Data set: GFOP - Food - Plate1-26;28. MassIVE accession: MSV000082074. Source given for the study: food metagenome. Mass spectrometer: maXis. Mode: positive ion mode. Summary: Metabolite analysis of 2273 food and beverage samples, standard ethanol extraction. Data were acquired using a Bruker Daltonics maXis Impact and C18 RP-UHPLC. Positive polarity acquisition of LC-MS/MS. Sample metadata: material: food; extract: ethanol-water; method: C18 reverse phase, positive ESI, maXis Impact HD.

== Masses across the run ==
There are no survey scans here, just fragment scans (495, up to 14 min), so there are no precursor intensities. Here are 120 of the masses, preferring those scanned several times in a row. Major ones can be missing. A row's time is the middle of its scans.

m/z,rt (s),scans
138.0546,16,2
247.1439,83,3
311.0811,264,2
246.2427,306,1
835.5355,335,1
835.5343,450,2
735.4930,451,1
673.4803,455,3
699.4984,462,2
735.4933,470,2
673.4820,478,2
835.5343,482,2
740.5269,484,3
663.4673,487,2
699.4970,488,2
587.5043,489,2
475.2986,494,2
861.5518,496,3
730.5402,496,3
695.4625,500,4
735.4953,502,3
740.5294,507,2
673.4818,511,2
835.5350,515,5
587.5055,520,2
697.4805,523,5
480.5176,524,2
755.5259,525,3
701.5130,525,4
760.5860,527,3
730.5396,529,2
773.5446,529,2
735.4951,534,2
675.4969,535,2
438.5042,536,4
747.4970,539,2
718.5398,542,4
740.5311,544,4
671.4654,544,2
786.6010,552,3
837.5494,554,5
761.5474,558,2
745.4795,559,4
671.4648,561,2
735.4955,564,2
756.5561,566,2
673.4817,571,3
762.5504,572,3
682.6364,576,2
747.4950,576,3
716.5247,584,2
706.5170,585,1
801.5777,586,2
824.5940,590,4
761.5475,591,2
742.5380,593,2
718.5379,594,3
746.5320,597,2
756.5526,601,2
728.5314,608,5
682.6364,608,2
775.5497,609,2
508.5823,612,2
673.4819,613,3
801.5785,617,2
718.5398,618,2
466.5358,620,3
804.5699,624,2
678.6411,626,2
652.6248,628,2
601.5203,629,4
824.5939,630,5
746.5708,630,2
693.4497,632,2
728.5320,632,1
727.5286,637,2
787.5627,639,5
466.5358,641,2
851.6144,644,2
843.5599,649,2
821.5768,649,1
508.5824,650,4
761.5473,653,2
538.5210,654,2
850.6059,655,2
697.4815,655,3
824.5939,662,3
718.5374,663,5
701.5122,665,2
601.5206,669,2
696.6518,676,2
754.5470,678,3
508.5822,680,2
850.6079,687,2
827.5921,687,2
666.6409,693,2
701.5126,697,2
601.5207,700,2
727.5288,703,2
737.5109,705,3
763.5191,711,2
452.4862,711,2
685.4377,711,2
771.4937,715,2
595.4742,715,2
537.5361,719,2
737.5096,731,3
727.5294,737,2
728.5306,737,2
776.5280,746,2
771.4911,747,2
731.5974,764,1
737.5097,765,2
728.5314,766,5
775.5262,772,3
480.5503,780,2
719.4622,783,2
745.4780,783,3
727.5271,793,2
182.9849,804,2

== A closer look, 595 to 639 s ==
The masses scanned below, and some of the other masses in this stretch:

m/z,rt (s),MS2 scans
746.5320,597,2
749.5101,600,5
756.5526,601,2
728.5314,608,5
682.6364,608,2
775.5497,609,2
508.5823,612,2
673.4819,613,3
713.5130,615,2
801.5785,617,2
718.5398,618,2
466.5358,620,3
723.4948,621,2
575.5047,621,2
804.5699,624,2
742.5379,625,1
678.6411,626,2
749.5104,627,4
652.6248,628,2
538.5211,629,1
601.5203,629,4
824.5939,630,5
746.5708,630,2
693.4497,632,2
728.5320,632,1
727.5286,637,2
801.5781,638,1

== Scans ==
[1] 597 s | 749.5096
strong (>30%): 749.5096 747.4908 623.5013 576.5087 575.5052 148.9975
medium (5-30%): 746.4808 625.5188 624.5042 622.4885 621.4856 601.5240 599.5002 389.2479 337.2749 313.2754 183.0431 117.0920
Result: Likely CCCCCC=CCC=CCCCCCCCC(=O)OC(COC(=O)CCCCCCCC=CCCCCCCCC)COP(=O)(O)OCC or a close isomer (C41H75O8P, [M+Na]+). A better scan would help confirm this.
Chance of each structure for C41H75O8P [M+Na]+: 0.40 CCCCCC=CCC=CCCCCCCCC(=O)OC(COC(=O)CCCCCCCC=CCCCCCCCC)COP(=O)(O)OCC | 0.06 CCCCCC=CCC=CCCCCCCCCCC(=O)OC(COC(=O)CCCCCCCC=CCCCCCC)COP(=O)(O)OCC | 0.54 something else
Peak formulas, by exact mass: 117.0920: C6H13O2+ | 148.9975: C2H7NaO4P+ | 313.2754: C19H37O3+ | 337.2749: C21H37O3+ | 389.2479: C27H33O2+ | 575.5052: C37H67O4+ | 625.5188: C39H70NaO4+ | 749.5096: C41H75NaO8P+ precursor

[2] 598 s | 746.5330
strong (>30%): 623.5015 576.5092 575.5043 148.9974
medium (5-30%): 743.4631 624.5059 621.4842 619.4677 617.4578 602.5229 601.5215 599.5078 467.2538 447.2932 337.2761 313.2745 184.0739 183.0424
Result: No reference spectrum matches. No formula scored well.

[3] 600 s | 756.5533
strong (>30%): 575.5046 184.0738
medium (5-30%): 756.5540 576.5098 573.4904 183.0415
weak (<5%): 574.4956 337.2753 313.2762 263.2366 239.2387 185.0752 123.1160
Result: [M+H]+ of PC 34:3, C42H78NO8P (rule-based lipid annotation).
Peak formulas, by exact mass: 184.0738: C5H15NO4P+ | 575.5046: C37H67O4+ | 756.5540: C42H79NO8P+ precursor

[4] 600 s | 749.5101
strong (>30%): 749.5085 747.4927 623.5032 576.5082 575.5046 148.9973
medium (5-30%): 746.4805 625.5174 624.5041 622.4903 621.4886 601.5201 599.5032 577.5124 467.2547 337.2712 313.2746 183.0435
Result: Likely CCCCCC=CCC=CCCCCCCCC(=O)OC(COC(=O)CCCCCCCC=CCCCCCCCC)COP(=O)(O)OCC or a close isomer (C41H75O8P, [M+Na]+). A better scan would help confirm this.
Chance of each structure for C41H75O8P [M+Na]+: 0.40 CCCCCC=CCC=CCCCCCCCC(=O)OC(COC(=O)CCCCCCCC=CCCCCCCCC)COP(=O)(O)OCC | 0.06 CCCCCC=CCC=CCCCCCCCCCC(=O)OC(COC(=O)CCCCCCCC=CCCCCCC)COP(=O)(O)OCC | 0.54 something else
Peak formulas, by exact mass: 148.9973: C2H7NaO4P+ | 313.2746: C19H37O3+ | 625.5174: C39H70NaO4+ | 749.5085: C41H75NaO8P+ precursor

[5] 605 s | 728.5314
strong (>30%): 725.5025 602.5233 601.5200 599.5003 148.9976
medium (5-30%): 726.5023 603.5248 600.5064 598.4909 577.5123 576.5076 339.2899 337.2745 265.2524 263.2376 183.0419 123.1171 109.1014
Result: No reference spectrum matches. No formula scored well. Small ions: 123.1171 C9H15+, 109.1014 C8H13+.

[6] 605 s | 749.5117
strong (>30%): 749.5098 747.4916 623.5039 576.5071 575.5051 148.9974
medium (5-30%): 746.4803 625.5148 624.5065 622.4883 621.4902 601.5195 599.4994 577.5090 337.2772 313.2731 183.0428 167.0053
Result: Likely formula C41H75O8P ([M+Na]+, ion C41H75NaO8P+). A better scan would help confirm this.
Peak formulas, by exact mass: 148.9974: C2H7NaO4P+ | 313.2731: C19H37O3+ | 575.5051: C37H67O4+ | 625.5148: C39H70NaO4+ | 749.5098: C41H75NaO8P+ precursor

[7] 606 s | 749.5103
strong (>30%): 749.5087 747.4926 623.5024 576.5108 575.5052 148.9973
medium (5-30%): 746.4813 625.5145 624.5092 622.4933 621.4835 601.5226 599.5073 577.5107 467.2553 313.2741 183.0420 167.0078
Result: Likely formula C41H75O8P ([M+Na]+, ion C41H75NaO8P+). A better scan would help confirm this.
Peak formulas, by exact mass: 148.9973: C2H7NaO4P+ | 167.0078: C2H9NaO5P+ | 313.2741: C19H37O3+ | 575.5052: C37H67O4+ | 599.5073: C39H67O4+ | 601.5226: C39H69O4+ | 749.5087: C41H75NaO8P+ precursor

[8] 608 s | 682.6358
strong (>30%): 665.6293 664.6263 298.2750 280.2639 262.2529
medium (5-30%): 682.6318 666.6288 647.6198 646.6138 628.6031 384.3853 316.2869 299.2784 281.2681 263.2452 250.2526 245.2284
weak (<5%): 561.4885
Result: Likely formula C42H83NO5 ([M+H]+, ion C42H84NO5+). Likely class: Sphingolipids.
Peak formulas, by exact mass: 250.2526: C17H32N+ | 262.2529: C18H32N+ | 280.2639: C18H34NO+ | 298.2750: C18H36NO2+ | 384.3853: C24H50NO2+ | 628.6031: C42H78NO2+ loss of 3 H2O | 646.6138: C42H80NO3+ loss of 2 H2O | 664.6263: C42H82NO4+ loss of H2O | 682.6318: C42H84NO5+ precursor

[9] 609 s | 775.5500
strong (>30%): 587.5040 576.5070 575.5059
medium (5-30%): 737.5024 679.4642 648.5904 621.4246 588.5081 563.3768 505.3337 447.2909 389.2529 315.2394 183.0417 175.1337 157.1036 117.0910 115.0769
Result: Likely formula C42H79O10P ([M+H]+, ion C42H80O10P+). A better scan would help confirm this.
Peak formulas, by exact mass: 117.0910: C6H13O2+ | 175.1337: C9H19O3+ | 389.2529: C20H37O7+ | 575.5059: C37H67O4+ | 587.5040: C38H67O4+

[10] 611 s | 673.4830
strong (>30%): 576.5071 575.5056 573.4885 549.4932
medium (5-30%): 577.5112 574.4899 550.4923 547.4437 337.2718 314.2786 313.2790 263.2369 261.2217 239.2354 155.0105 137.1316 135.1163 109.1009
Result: Likely formula C37H69O8P ([M+H]+, ion C37H70O8P+). Likely class: Glycerophospholipids.
Peak formulas, by exact mass: 109.1009: C8H13+ | 135.1163: C10H15+ | 137.1316: C10H17+ | 155.0105: C3H8O5P+ | 239.2354: C16H31O+ | 261.2217: C18H29O+ | 263.2369: C18H31O+ | 337.2718: C21H37O3+ | 573.4885: C37H65O4+ | 575.5056: C37H67O4+ loss of H3PO4

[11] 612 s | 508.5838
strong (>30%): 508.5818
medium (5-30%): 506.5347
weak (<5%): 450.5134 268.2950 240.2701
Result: Ion formula probably C35H74N+. A better scan would help confirm this.

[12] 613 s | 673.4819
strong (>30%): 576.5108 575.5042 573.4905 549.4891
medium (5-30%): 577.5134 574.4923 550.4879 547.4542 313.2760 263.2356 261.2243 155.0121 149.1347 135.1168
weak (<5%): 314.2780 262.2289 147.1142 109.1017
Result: Likely formula C37H69O8P ([M+H]+, ion C37H70O8P+).
Peak formulas, by exact mass: 109.1017: C8H13+ | 135.1168: C10H15+ | 263.2356: C18H31O+ | 549.4891: C35H65O4+ | 573.4905: C37H65O4+ | 574.4923: C37H66O4+• | 575.5042: C37H67O4+ loss of H3PO4

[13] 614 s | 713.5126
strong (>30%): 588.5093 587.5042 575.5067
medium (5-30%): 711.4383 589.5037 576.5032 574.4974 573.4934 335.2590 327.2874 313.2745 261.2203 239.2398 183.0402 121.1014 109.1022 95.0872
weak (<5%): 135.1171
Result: Likely formula C40H73O8P ([M+H]+, ion C40H74O8P+). Likely class: Glycerophospholipids. A better scan would help confirm this.
Chance of each structure for C40H73O8P [M+H]+: 0.39 CCC=CCC=CCC=CCCCCCCCC(=O)OC(COC(=O)CCCCCCCCCCCCCCCC)COP(=O)(O)OCC | 0.61 something else
Peak formulas, by exact mass: 109.1022: C8H13+ | 121.1014: C9H13+ | 135.1171: C10H15+ | 261.2203: C18H29O+ | 313.2745: C19H37O3+ | 327.2874: C20H39O3+ | 335.2590: C21H35O3+ | 575.5067: C37H67O4+ | 587.5042: C38H67O4+

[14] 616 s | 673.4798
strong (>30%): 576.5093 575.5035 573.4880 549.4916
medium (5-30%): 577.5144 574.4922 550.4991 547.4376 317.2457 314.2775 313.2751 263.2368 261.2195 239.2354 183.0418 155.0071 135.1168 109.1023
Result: Likely formula C37H69O8P ([M+H]+, ion C37H70O8P+).
Peak formulas, by exact mass: 135.1168: C10H15+ | 239.2354: C16H31O+ | 261.2195: C18H29O+ | 263.2368: C18H31O+ | 313.2751: C19H37O3+ | 317.2457: C21H33O2+ | 547.4376: C34H59O5+ | 573.4880: C37H65O4+ | 575.5035: C37H67O4+ loss of H3PO4

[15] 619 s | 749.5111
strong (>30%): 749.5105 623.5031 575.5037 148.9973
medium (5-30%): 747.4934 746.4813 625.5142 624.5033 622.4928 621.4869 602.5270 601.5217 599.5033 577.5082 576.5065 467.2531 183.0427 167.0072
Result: Likely formula C41H75O8P ([M+Na]+, ion C41H75NaO8P+).
Peak formulas, by exact mass: 148.9973: C2H7NaO4P+ | 167.0072: C2H9NaO5P+ | 601.5217: C39H69O4+ | 625.5142: C39H70NaO4+ | 749.5105: C41H75NaO8P+ precursor

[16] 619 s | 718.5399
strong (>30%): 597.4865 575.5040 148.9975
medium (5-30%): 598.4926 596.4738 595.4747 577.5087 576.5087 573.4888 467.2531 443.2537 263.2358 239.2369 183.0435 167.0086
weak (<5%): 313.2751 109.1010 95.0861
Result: Ion formula C39H77NO8P+; adduct and structure open.
Peak formulas, by exact mass: 95.0861: C7H11+ | 239.2369: C16H31O+ | 263.2358: C18H31O+ | 313.2751: C19H37O3+ | 573.4888: C37H65O4+ | 575.5040: C37H67O4+ | 595.4747: C35H66NO4P+• | 597.4865: C32H70O7P+

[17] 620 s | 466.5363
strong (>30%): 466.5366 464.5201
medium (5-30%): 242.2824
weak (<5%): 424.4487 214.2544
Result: Ion formula C32H68N+; adduct and structure open.

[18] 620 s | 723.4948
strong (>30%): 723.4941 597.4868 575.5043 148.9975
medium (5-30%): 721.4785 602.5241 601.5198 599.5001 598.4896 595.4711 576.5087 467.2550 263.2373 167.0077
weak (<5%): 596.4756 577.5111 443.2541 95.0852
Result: Tentatively CCCCCC=CCC=CCCCCCCCC(=O)OCC(COP(=O)(O)OCC)OC(=O)CCCCCCCCCCCCCCC or a related isomer (C39H73O8P, [M+Na]+).
Peak formulas, by exact mass: 95.0852: C7H11+ | 148.9975: C2H7NaO4P+ | 167.0077: C2H9NaO5P+ | 263.2373: C18H31O+ | 467.2550: C23H41NaO6P+ | 599.5001: C37H68NaO4+ | 601.5198: C37H70NaO4+ | 723.4941: C39H73NaO8P+ precursor

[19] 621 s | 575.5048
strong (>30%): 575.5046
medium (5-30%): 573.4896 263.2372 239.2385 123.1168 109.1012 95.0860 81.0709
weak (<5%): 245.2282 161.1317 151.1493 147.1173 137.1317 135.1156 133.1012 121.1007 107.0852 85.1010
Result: Likely formula C37H68O5 ([M+H-H2O]+, ion C37H67O4+). Likely class: Glycerolipids.
Peak formulas, by exact mass: 81.0709: C6H9+ | 85.1010: C6H13+ | 95.0860: C7H11+ | 107.0852: C8H11+ | 109.1012: C8H13+ | 121.1007: C9H13+ | 123.1168: C9H15+ | 133.1012: C10H13+ | 137.1317: C10H17+ | 147.1173: C11H15+ | 161.1317: C12H17+ | 263.2372: C18H31O+ | 575.5046: C37H67O4+ precursor

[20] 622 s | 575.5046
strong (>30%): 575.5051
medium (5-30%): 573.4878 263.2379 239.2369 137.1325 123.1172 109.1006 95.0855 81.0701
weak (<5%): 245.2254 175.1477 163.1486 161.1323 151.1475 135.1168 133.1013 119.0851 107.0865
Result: Likely formula C37H68O5 ([M+H-H2O]+, ion C37H67O4+). Likely class: Glycerolipids.
Peak formulas, by exact mass: 81.0701: C6H9+ | 95.0855: C7H11+ | 107.0865: C8H11+ | 109.1006: C8H13+ | 119.0851: C9H11+ | 123.1172: C9H15+ | 133.1013: C10H13+ | 135.1168: C10H15+ | 137.1325: C10H17+ | 151.1475: C11H19+ | 161.1323: C12H17+ | 163.1486: C12H19+ | 175.1477: C13H19+ | 239.2369: C16H31O+ | 245.2254: C18H29+ | 263.2379: C18H31O+ | 575.5051: C37H67O4+ precursor

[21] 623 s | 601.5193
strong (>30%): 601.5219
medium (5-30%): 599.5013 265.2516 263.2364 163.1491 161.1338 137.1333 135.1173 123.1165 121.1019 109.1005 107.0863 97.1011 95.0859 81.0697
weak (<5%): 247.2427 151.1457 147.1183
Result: Likely formula C39H70O5 ([M+H-H2O]+, ion C39H69O4+).
Peak formulas, by exact mass: 81.0697: C6H9+ | 95.0859: C7H11+ | 97.1011: C7H13+ | 107.0863: C8H11+ | 109.1005: C8H13+ | 121.1019: C9H13+ | 123.1165: C9H15+ | 135.1173: C10H15+ | 137.1333: C10H17+ | 163.1491: C12H19+ | 247.2427: C18H31+ | 263.2364: C18H31O+ | 265.2516: C18H33O+ | 601.5219: C39H69O4+ precursor

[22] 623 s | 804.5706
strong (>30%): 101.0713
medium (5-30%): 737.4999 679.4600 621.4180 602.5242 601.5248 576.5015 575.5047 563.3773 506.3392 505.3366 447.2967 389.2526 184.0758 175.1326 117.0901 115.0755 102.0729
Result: Ion formula probably C43H83NO10P+. A better scan would help confirm this.

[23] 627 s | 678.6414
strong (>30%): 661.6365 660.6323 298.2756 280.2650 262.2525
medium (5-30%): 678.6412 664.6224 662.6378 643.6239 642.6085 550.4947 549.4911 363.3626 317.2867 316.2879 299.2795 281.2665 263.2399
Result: Likely formula C43H83NO4 ([M+H]+, ion C43H84NO4+).
Peak formulas, by exact mass: 262.2525: C18H32N+ | 280.2650: C18H34NO+ | 298.2756: C18H36NO2+ | 363.3626: C25H47O+ | 549.4911: C35H65O4+ | 660.6323: C43H82NO3+ loss of H2O | 664.6224: C42H82NO4+ loss of CH2 | 678.6412: C43H84NO4+ precursor

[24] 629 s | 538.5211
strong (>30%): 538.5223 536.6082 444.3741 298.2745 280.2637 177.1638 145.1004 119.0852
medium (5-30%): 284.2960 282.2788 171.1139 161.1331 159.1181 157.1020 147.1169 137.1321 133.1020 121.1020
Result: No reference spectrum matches. No formula scored well. Small ions: 161.1331 C12H17+, 157.1020 C12H13+, 147.1169 C11H15+, 145.1004 C11H13+, 137.1321 C10H17+, 133.1020 C10H13+, 121.1020 C9H13+, 119.0852 C9H11+.

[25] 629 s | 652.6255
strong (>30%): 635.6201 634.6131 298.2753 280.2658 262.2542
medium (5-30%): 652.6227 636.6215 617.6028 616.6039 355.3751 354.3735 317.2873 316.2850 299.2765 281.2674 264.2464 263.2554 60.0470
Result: Likely formula C41H81NO4 ([M+H]+, ion C41H82NO4+).
Peak formulas, by exact mass: 262.2542: C18H32N+ | 298.2753: C18H36NO2+ | 316.2850: C18H38NO3+ | 354.3735: C23H48NO+ | 616.6039: C41H78NO2+ loss of 2 H2O | 634.6131: C41H80NO3+ loss of H2O | 652.6227: C41H82NO4+ precursor

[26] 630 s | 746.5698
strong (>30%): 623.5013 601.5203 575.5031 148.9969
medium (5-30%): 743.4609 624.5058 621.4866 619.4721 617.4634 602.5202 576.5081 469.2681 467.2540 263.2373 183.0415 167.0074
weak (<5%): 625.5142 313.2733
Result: Ion formula C41H81NO8P+; adduct and structure open. Likely class: Glycerophospholipids. A better scan would help confirm this.
Peak formulas, by exact mass: 263.2373: C18H31O+ | 313.2733: C19H37O3+ | 575.5031: C37H67O4+ | 601.5203: C39H69O4+ | 619.4721: C34H68O7P+ | 621.4866: C34H70O7P+ | 623.5013: C34H72O7P+ | 625.5142: C34H74O7P+

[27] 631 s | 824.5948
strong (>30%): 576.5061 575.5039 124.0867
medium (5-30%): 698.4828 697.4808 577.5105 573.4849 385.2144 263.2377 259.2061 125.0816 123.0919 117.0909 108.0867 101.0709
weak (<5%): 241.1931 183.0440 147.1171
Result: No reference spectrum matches. No formula scored well. Small ions: 125.0816 C5H9N4+, 123.0919 C7H11N2+, 101.0709 C4H9N2O+.

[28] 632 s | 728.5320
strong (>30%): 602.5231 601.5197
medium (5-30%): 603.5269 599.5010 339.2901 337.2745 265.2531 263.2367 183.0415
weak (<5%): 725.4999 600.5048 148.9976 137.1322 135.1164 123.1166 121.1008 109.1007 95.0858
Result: Ion formula probably C41H76O8P+. The selected precursor is its M+1 isotope peak.

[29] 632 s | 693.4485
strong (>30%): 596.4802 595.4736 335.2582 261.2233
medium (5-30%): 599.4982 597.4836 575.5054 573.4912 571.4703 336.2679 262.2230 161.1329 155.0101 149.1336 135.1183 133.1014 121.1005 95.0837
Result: Likely the lipid PA 36:6 (C39H65O8P, [M+H]+).
Peak formulas, by exact mass: 121.1005: C9H13+ | 133.1014: C10H13+ | 155.0101: C3H8O5P+ | 161.1329: C12H17+ | 335.2582: C21H35O3+ | 571.4703: C37H63O4+ | 573.4912: C37H65O4+ | 595.4736: C39H63O4+ loss of H3PO4 | 596.4802: C39H64O4+•

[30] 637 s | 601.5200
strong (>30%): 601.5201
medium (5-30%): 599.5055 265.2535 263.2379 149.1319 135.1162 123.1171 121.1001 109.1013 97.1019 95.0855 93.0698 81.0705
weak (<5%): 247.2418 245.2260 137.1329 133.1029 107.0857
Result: Likely formula C39H70O5 ([M+H-H2O]+, ion C39H69O4+).
Peak formulas, by exact mass: 81.0705: C6H9+ | 93.0698: C7H9+ | 95.0855: C7H11+ | 97.1019: C7H13+ | 107.0857: C8H11+ | 109.1013: C8H13+ | 121.1001: C9H13+ | 123.1171: C9H15+ | 135.1162: C10H15+ | 137.1329: C10H17+ | 149.1319: C11H17+ | 245.2260: C18H29+ | 247.2418: C18H31+ | 263.2379: C18H31O+ | 265.2535: C18H33O+ | 601.5201: C39H69O4+ precursor

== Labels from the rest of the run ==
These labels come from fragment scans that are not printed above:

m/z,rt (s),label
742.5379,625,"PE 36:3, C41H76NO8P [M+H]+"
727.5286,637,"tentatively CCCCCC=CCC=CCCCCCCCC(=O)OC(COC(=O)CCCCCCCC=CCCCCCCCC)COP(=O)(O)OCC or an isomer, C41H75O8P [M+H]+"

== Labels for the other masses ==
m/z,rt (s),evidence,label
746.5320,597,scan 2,unlabelled
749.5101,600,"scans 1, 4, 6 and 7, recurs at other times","likely CCCCCC=CCC=CCCCCCCCC(=O)OC(COC(=O)CCCCCCCC=CCCCCCCCC)COP(=O)(O)OCC or an isomer, C41H75O8P [M+Na]+ (perhaps background, or a peak's tail)"
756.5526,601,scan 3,"PC 34:3, C42H78NO8P [M+H]+"
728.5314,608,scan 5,unlabelled
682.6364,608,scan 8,probably C42H83NO5 [M+H]+
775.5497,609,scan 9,probably C42H79O10P [M+H]+
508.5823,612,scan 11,tentatively C35H74N+
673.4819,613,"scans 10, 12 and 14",probably C37H69O8P [M+H]+
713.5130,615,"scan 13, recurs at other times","probably C40H73O8P [M+H]+ (perhaps background, or a peak's tail)"
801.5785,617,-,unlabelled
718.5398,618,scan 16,C39H77NO8P+
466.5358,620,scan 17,probably C32H68N+
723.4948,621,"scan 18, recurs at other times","tentatively CCCCCC=CCC=CCCCCCCCC(=O)OCC(COP(=O)(O)OCC)OC(=O)CCCCCCCCCCCCCCC or an isomer, C39H73O8P [M+Na]+ (perhaps background, or a peak's tail)"
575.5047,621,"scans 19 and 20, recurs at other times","probably C37H68O5 [M+H-H2O]+ (perhaps background, or a peak's tail)"
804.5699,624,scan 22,tentatively C43H83NO10P+
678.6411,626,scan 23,probably C43H83NO4 [M+H]+
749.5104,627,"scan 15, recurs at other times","probably C41H75O8P [M+Na]+ (perhaps background, or a peak's tail)"
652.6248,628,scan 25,probably C41H81NO4 [M+H]+
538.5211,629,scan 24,unlabelled
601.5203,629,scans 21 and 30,probably C39H70O5 [M+H-H2O]+
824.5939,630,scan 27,unlabelled
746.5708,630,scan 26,probably C41H81NO8P+
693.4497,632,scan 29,"likely PA 36:6, C39H65O8P [M+H]+"
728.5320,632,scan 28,perhaps an isotope peak of C41H76O8P+
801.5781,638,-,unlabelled